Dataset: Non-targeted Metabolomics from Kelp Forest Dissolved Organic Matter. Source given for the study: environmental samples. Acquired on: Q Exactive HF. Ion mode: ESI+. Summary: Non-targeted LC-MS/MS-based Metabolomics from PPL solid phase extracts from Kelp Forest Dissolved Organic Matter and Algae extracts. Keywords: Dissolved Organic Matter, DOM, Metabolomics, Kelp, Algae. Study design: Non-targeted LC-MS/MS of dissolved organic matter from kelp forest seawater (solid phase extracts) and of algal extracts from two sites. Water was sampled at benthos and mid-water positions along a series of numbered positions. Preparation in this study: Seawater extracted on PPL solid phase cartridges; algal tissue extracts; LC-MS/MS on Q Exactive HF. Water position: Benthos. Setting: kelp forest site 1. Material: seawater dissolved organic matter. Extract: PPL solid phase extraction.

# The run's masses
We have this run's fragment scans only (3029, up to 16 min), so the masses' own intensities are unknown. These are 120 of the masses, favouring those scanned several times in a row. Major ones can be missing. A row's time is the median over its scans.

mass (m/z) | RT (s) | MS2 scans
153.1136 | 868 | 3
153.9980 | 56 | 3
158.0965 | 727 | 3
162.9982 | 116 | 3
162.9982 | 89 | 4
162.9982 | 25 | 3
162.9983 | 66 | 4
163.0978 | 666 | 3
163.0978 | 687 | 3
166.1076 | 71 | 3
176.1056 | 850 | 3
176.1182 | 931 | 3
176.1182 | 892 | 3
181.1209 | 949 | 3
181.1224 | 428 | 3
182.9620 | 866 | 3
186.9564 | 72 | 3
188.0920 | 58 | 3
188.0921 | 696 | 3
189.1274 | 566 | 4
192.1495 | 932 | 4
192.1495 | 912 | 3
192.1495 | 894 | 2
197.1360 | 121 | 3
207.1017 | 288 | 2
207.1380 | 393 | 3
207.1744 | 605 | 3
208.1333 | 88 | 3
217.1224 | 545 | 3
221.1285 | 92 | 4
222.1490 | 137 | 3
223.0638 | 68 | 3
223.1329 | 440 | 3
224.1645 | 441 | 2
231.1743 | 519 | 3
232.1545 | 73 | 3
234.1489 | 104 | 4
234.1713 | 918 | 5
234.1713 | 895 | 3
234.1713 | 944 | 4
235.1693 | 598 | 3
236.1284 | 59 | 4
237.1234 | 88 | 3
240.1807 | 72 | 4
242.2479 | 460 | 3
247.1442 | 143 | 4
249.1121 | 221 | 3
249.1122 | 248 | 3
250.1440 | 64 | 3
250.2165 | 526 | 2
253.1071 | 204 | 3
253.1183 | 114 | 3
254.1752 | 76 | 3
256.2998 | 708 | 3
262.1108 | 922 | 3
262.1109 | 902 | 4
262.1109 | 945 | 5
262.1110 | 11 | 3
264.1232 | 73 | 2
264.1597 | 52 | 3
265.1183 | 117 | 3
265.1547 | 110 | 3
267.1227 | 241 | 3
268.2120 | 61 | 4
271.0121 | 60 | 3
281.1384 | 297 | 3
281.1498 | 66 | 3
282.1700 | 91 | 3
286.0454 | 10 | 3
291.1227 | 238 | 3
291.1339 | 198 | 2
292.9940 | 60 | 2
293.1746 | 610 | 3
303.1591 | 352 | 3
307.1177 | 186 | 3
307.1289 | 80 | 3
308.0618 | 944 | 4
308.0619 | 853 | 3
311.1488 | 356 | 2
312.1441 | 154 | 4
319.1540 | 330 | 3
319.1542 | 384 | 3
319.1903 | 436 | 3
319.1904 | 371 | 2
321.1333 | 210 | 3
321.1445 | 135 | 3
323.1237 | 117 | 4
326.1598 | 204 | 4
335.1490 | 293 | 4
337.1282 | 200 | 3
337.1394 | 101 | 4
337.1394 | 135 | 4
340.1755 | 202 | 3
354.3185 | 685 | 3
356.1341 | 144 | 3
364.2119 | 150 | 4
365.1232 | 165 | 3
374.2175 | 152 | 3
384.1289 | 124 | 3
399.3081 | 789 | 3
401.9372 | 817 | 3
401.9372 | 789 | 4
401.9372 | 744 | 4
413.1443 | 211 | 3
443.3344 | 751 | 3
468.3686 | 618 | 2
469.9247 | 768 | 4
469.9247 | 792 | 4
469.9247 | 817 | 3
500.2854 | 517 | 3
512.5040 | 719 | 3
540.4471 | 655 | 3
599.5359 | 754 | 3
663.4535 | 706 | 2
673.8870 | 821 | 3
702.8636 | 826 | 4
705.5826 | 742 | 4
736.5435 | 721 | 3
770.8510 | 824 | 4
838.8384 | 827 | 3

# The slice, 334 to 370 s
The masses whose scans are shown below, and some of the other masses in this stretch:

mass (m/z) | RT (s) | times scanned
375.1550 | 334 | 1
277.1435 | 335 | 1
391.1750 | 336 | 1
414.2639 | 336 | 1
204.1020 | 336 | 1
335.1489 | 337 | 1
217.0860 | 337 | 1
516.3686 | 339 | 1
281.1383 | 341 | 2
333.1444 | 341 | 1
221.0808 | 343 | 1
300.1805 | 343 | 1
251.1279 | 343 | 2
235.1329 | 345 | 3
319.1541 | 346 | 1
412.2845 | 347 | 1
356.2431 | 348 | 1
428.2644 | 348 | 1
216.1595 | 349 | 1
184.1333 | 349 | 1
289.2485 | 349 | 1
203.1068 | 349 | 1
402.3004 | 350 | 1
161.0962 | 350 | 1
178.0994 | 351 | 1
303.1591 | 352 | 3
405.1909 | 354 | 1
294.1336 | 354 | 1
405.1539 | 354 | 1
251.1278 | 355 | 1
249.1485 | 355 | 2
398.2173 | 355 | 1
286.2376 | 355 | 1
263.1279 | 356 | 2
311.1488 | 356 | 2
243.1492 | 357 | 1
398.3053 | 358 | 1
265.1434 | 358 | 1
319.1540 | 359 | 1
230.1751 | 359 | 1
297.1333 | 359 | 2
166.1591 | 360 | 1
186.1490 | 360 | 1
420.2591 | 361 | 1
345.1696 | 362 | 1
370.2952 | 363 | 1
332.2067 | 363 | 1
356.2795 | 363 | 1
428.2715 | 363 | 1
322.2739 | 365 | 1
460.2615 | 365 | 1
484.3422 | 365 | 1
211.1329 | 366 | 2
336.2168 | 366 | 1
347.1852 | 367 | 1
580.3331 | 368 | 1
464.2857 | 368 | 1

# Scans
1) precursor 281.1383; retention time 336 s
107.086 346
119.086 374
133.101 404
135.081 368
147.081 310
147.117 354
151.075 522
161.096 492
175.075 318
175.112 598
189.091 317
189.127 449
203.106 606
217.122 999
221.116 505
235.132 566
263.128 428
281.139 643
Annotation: Neutral losses: H2O to 263.128, CH2O2 + H2O to 217.122, C6H10O4 to 135.081, C6H10O5 to 119.086. Likely formula C15H20O5 ([M+H]+, ion C15H21O5+).

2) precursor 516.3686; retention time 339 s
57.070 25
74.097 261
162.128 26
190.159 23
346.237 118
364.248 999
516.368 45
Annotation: Ion formula probably C31H50NO5+.

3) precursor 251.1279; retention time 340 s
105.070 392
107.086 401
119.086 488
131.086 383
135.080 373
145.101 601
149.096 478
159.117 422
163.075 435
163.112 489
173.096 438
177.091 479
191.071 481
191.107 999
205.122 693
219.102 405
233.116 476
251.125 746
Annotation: Neutral losses: CH4O to 219.102, CH2O2 to 205.122, C2H4O2 to 191.107, C5H8O4 to 119.086. Fragments with one fitting formula: 173.096 C12H13O+, 163.112 C11H15O+, 149.096 C10H13O+, 145.101 C11H13+, 119.086 C9H11+.

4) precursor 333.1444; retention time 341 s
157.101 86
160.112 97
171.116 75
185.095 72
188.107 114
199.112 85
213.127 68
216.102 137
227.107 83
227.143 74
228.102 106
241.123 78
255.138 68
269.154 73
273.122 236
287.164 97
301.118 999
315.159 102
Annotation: Neutral losses: CH4O to 301.118. Likely formula C17H20N2O5 ([M+H]+, ion C17H21N2O5+).

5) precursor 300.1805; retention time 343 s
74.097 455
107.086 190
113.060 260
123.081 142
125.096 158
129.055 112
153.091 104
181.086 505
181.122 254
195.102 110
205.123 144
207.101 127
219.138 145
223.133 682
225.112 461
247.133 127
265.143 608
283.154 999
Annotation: Composition C15H26NO5+; not identified further.

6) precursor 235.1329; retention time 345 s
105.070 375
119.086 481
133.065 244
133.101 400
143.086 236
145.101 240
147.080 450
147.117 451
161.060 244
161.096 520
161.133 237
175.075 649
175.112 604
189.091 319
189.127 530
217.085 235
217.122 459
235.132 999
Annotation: Neutral losses: H2O to 217.122, CH2O2 to 189.127, C2H6O to 189.091, C2H4O2 to 175.112. Likely formula C14H18O3 ([M+H]+, ion C14H19O3+).

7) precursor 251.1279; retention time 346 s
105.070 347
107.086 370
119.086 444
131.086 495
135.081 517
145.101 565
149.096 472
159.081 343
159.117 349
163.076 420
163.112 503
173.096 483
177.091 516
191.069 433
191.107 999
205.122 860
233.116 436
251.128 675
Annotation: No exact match. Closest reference: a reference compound, CC(C(=O)O)=C1CCC2(C)CCC(=O)C(C)C2C1=O ([M+H]+ 265.1434), shifted by -14.0157 (-CH2). 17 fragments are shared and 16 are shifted. Formula C14H18O4, [M+H]+. The scaffold is a hypothesis.

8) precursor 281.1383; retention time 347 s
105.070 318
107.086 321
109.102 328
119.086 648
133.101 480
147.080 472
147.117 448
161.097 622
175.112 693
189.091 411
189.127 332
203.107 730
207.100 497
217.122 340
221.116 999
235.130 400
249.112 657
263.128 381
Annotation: Neutral losses: H2O to 263.128, CH4O to 249.112, CH2O2 + H2O to 217.122, C6H10O5 to 119.086. Composition C15H21O5+; not identified further.

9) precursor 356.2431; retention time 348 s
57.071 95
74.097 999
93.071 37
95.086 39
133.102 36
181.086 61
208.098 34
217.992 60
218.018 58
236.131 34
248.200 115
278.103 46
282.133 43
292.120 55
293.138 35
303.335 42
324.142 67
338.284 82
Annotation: Ion formula probably C19H34NO5+.

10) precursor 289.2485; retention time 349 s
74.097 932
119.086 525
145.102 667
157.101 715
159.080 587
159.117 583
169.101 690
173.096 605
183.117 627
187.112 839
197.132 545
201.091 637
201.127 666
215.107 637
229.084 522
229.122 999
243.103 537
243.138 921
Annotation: Ion formula probably C15H33N2O3+. This spectrum alone may not be enough to confirm it. Much of the strong signal is not assigned to this ion.

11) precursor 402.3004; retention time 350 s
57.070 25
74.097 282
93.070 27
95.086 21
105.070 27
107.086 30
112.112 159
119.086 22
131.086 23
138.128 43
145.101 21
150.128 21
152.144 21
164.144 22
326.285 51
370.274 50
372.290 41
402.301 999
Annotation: Composition C25H40NO3+; not identified further.

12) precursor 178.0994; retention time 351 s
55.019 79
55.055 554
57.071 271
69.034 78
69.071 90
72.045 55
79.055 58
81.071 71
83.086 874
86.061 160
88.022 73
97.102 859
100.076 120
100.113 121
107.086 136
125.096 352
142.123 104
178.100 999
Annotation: Neutral losses: HCl to 142.123. Likely formula C8H16ClNO ([M+H]+, ion C8H17ClNO+).
Ranked candidates for C8H16ClNO [M+H]+: 8-chlorooctanamide, NC(=O)CCCCCCCCl (0.34); 3-chlorooctanamide, CCCCCC(Cl)CC(N)=O (0.06); something else (0.60)

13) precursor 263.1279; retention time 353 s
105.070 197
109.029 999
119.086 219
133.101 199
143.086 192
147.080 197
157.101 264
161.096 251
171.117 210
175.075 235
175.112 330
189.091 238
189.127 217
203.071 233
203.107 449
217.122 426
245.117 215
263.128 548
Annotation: Neutral losses: CH2O2 to 217.122, C2H4O2 to 203.107, C2H2O3 to 189.127. Likely formula C15H18O4 ([M+H]+, ion C15H19O4+).

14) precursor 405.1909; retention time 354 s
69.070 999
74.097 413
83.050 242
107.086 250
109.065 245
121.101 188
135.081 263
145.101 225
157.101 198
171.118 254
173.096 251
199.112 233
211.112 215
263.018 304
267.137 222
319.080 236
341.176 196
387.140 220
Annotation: Likely formula C22H28O7 ([M+H]+, ion C22H29O7+).

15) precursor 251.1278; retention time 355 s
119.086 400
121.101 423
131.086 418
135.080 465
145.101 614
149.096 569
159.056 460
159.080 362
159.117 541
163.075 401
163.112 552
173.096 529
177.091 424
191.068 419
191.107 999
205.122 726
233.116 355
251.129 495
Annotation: Neutral losses: CH2O2 to 205.122, C2H4O2 to 191.107, C5H8O4 to 119.086. Likely formula C14H18O4 ([M+H]+, ion C14H19O4+).

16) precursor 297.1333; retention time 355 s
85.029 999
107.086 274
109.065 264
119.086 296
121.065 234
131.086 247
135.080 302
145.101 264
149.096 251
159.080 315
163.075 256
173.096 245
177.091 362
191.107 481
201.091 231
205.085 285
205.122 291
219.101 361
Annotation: Neutral losses: C6H10O5 to 135.080. Likely formula C15H20O6 ([M+H]+, ion C15H21O6+).

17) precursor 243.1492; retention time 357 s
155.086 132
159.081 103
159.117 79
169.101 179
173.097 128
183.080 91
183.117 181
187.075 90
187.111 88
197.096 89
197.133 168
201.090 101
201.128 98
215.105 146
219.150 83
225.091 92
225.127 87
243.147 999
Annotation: Fragments with one fitting formula: 169.101 C13H13+, 155.086 C12H11+. Candidate ion formulas, none certain: C15H19N2O+ 0.62. The first would be C15H18N2O as [M+H]+.

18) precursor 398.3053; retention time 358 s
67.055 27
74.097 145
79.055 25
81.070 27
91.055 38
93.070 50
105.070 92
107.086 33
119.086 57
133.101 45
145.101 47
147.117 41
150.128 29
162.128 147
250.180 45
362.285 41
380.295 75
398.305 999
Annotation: Composition C26H40NO2+; not identified further.

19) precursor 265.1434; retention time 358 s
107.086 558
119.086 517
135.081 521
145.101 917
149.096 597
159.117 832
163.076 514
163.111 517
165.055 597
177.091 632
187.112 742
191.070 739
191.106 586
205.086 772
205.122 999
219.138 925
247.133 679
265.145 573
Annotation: Neutral losses: H2O to 247.133, CH2O2 to 219.138, C2H4O2 to 205.122, C6H10O4 to 119.086. Tentatively CC(C(=O)O)=C1CCC2(C)CCC(=O)C(C)C2C1=O or a related isomer (C15H20O4, [M+H]+).

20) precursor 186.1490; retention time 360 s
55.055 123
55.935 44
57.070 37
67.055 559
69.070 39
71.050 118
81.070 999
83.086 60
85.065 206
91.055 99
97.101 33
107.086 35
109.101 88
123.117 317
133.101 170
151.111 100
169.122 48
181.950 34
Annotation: Composition C10H20NO2+; not identified further.

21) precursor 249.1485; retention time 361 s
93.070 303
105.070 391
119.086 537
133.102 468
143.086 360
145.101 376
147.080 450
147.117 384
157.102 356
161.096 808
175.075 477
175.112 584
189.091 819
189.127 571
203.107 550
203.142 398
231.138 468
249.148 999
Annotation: Neutral losses: H2O to 231.138, CH2O2 to 203.142, C2H6O to 203.107, C2H4O2 to 189.127. Likely formula C15H20O3 ([M+H]+, ion C15H21O3+).

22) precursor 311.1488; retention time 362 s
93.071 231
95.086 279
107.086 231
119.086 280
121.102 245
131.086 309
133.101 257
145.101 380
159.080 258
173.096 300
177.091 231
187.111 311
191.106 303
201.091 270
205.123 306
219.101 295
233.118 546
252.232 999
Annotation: Neutral losses: C6H12O6 to 131.086. Ion formula probably C16H23O6+.

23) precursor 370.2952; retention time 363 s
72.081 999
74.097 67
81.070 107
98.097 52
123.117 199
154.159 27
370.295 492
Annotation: [M+H]+ of Methyl 1,2,2,6,6-pentamethyl-4-piperidinyl sebacate (C21H39NO4); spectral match. COC(=O)CCCCCCCCC(=O)OC1CC(C)(C)N(C)C(C)(C)C1

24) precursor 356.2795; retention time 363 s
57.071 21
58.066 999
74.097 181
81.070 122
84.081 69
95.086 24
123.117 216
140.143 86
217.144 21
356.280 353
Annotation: Likely formula C20H37NO4 ([M+H]+, ion C20H38NO4+). Likely class: Fatty Acyls.
Ranked candidates for C20H37NO4 [M+H]+: COC(=O)CCCCCCCCC(=O)OC1CC(C)(C)NC(C)(C)C1 (in silico) (0.11); CCC(C)(CC(C)(C)C(=O)OC)C(=O)OC1CC(C)(C)NC(C)(C)C1 (0.03); something else (0.86)

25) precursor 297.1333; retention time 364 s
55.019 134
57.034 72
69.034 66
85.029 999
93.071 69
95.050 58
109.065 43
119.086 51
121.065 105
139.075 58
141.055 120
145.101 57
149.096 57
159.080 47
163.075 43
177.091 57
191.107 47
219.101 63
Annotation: Likely formula C15H20O6 ([M+H]+, ion C15H21O6+).

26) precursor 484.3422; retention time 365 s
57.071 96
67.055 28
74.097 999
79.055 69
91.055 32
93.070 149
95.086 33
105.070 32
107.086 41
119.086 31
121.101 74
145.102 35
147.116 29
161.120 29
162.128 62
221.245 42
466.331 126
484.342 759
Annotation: Ion formula probably C30H46NO4+.

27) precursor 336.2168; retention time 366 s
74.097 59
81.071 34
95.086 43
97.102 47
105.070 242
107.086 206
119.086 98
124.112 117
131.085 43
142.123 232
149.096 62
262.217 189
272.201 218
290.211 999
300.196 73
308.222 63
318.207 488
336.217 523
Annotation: Composition C19H30NO4+; not identified further.

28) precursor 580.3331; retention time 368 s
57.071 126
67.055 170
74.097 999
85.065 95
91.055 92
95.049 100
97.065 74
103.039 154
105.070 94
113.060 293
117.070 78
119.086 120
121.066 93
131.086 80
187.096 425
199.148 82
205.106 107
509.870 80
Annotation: Fragments with one fitting formula: 119.086 C9H11+, 113.060 C6H9O2+, 103.039 C4H7O3+, 74.097 C4H12N+, 67.055 C5H7+.

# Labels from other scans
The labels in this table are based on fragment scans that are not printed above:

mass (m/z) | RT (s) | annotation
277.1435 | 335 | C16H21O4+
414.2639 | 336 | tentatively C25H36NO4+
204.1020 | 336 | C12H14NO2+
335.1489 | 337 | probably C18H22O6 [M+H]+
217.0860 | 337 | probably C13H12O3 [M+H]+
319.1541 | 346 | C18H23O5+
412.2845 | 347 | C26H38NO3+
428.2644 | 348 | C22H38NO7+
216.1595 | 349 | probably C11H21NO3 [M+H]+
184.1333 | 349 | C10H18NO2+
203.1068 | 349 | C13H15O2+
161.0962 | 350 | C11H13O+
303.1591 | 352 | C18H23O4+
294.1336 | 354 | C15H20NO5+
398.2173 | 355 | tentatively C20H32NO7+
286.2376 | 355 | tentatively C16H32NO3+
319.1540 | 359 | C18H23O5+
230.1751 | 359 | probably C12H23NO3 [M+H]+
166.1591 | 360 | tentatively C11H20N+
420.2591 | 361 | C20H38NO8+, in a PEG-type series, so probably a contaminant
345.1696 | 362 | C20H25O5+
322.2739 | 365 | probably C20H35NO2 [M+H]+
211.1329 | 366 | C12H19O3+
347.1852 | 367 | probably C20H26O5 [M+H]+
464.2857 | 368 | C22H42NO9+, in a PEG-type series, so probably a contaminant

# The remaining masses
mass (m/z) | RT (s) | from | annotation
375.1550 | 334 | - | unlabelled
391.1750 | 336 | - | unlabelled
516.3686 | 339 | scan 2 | tentatively C31H50NO5+
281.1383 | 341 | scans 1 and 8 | probably C15H20O5 [M+H]+
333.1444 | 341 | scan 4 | probably C17H20N2O5 [M+H]+
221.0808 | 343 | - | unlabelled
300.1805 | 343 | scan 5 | C15H26NO5+
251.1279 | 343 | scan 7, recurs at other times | probably C14H18O4 [M+H]+ (perhaps background, or a peak's tail)
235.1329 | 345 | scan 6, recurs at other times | probably C14H18O3 [M+H]+ (perhaps background, or a peak's tail)
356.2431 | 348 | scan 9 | tentatively C19H34NO5+
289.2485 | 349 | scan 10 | tentatively C15H33N2O3+ (the spectrum may be mixed)
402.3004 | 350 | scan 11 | C25H40NO3+
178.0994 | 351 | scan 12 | probably C8H16ClNO [M+H]+
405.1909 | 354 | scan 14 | probably C22H28O7 [M+H]+
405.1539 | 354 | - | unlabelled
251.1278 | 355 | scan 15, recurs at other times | probably C14H18O4 [M+H]+ (perhaps background, or a peak's tail)
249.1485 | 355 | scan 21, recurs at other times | probably C15H20O3 [M+H]+ (perhaps background, or a peak's tail)
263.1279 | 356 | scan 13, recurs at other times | probably C15H18O4 [M+H]+ (perhaps background, or a peak's tail)
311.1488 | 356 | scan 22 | tentatively C16H23O6+
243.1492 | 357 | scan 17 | unlabelled
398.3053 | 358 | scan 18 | C26H40NO2+
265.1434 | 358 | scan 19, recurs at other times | tentatively CC(C(=O)O)=C1CCC2(C)CCC(=O)C(C)C2C1=O or an isomer, C15H20O4 [M+H]+ (perhaps background, or a peak's tail)
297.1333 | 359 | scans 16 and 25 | probably C15H20O6 [M+H]+
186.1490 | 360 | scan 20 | C10H20NO2+
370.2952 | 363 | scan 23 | putatively Methyl 1,2,2,6,6-pentamethyl-4-piperidinyl sebacate, C21H39NO4 [M+H]+, usually a lab contaminant
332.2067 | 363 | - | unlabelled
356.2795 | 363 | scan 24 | probably C20H37NO4 [M+H]+
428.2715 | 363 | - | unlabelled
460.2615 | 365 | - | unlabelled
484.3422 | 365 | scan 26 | tentatively C30H46NO4+
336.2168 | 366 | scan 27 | C19H30NO4+
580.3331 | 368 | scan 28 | unlabelled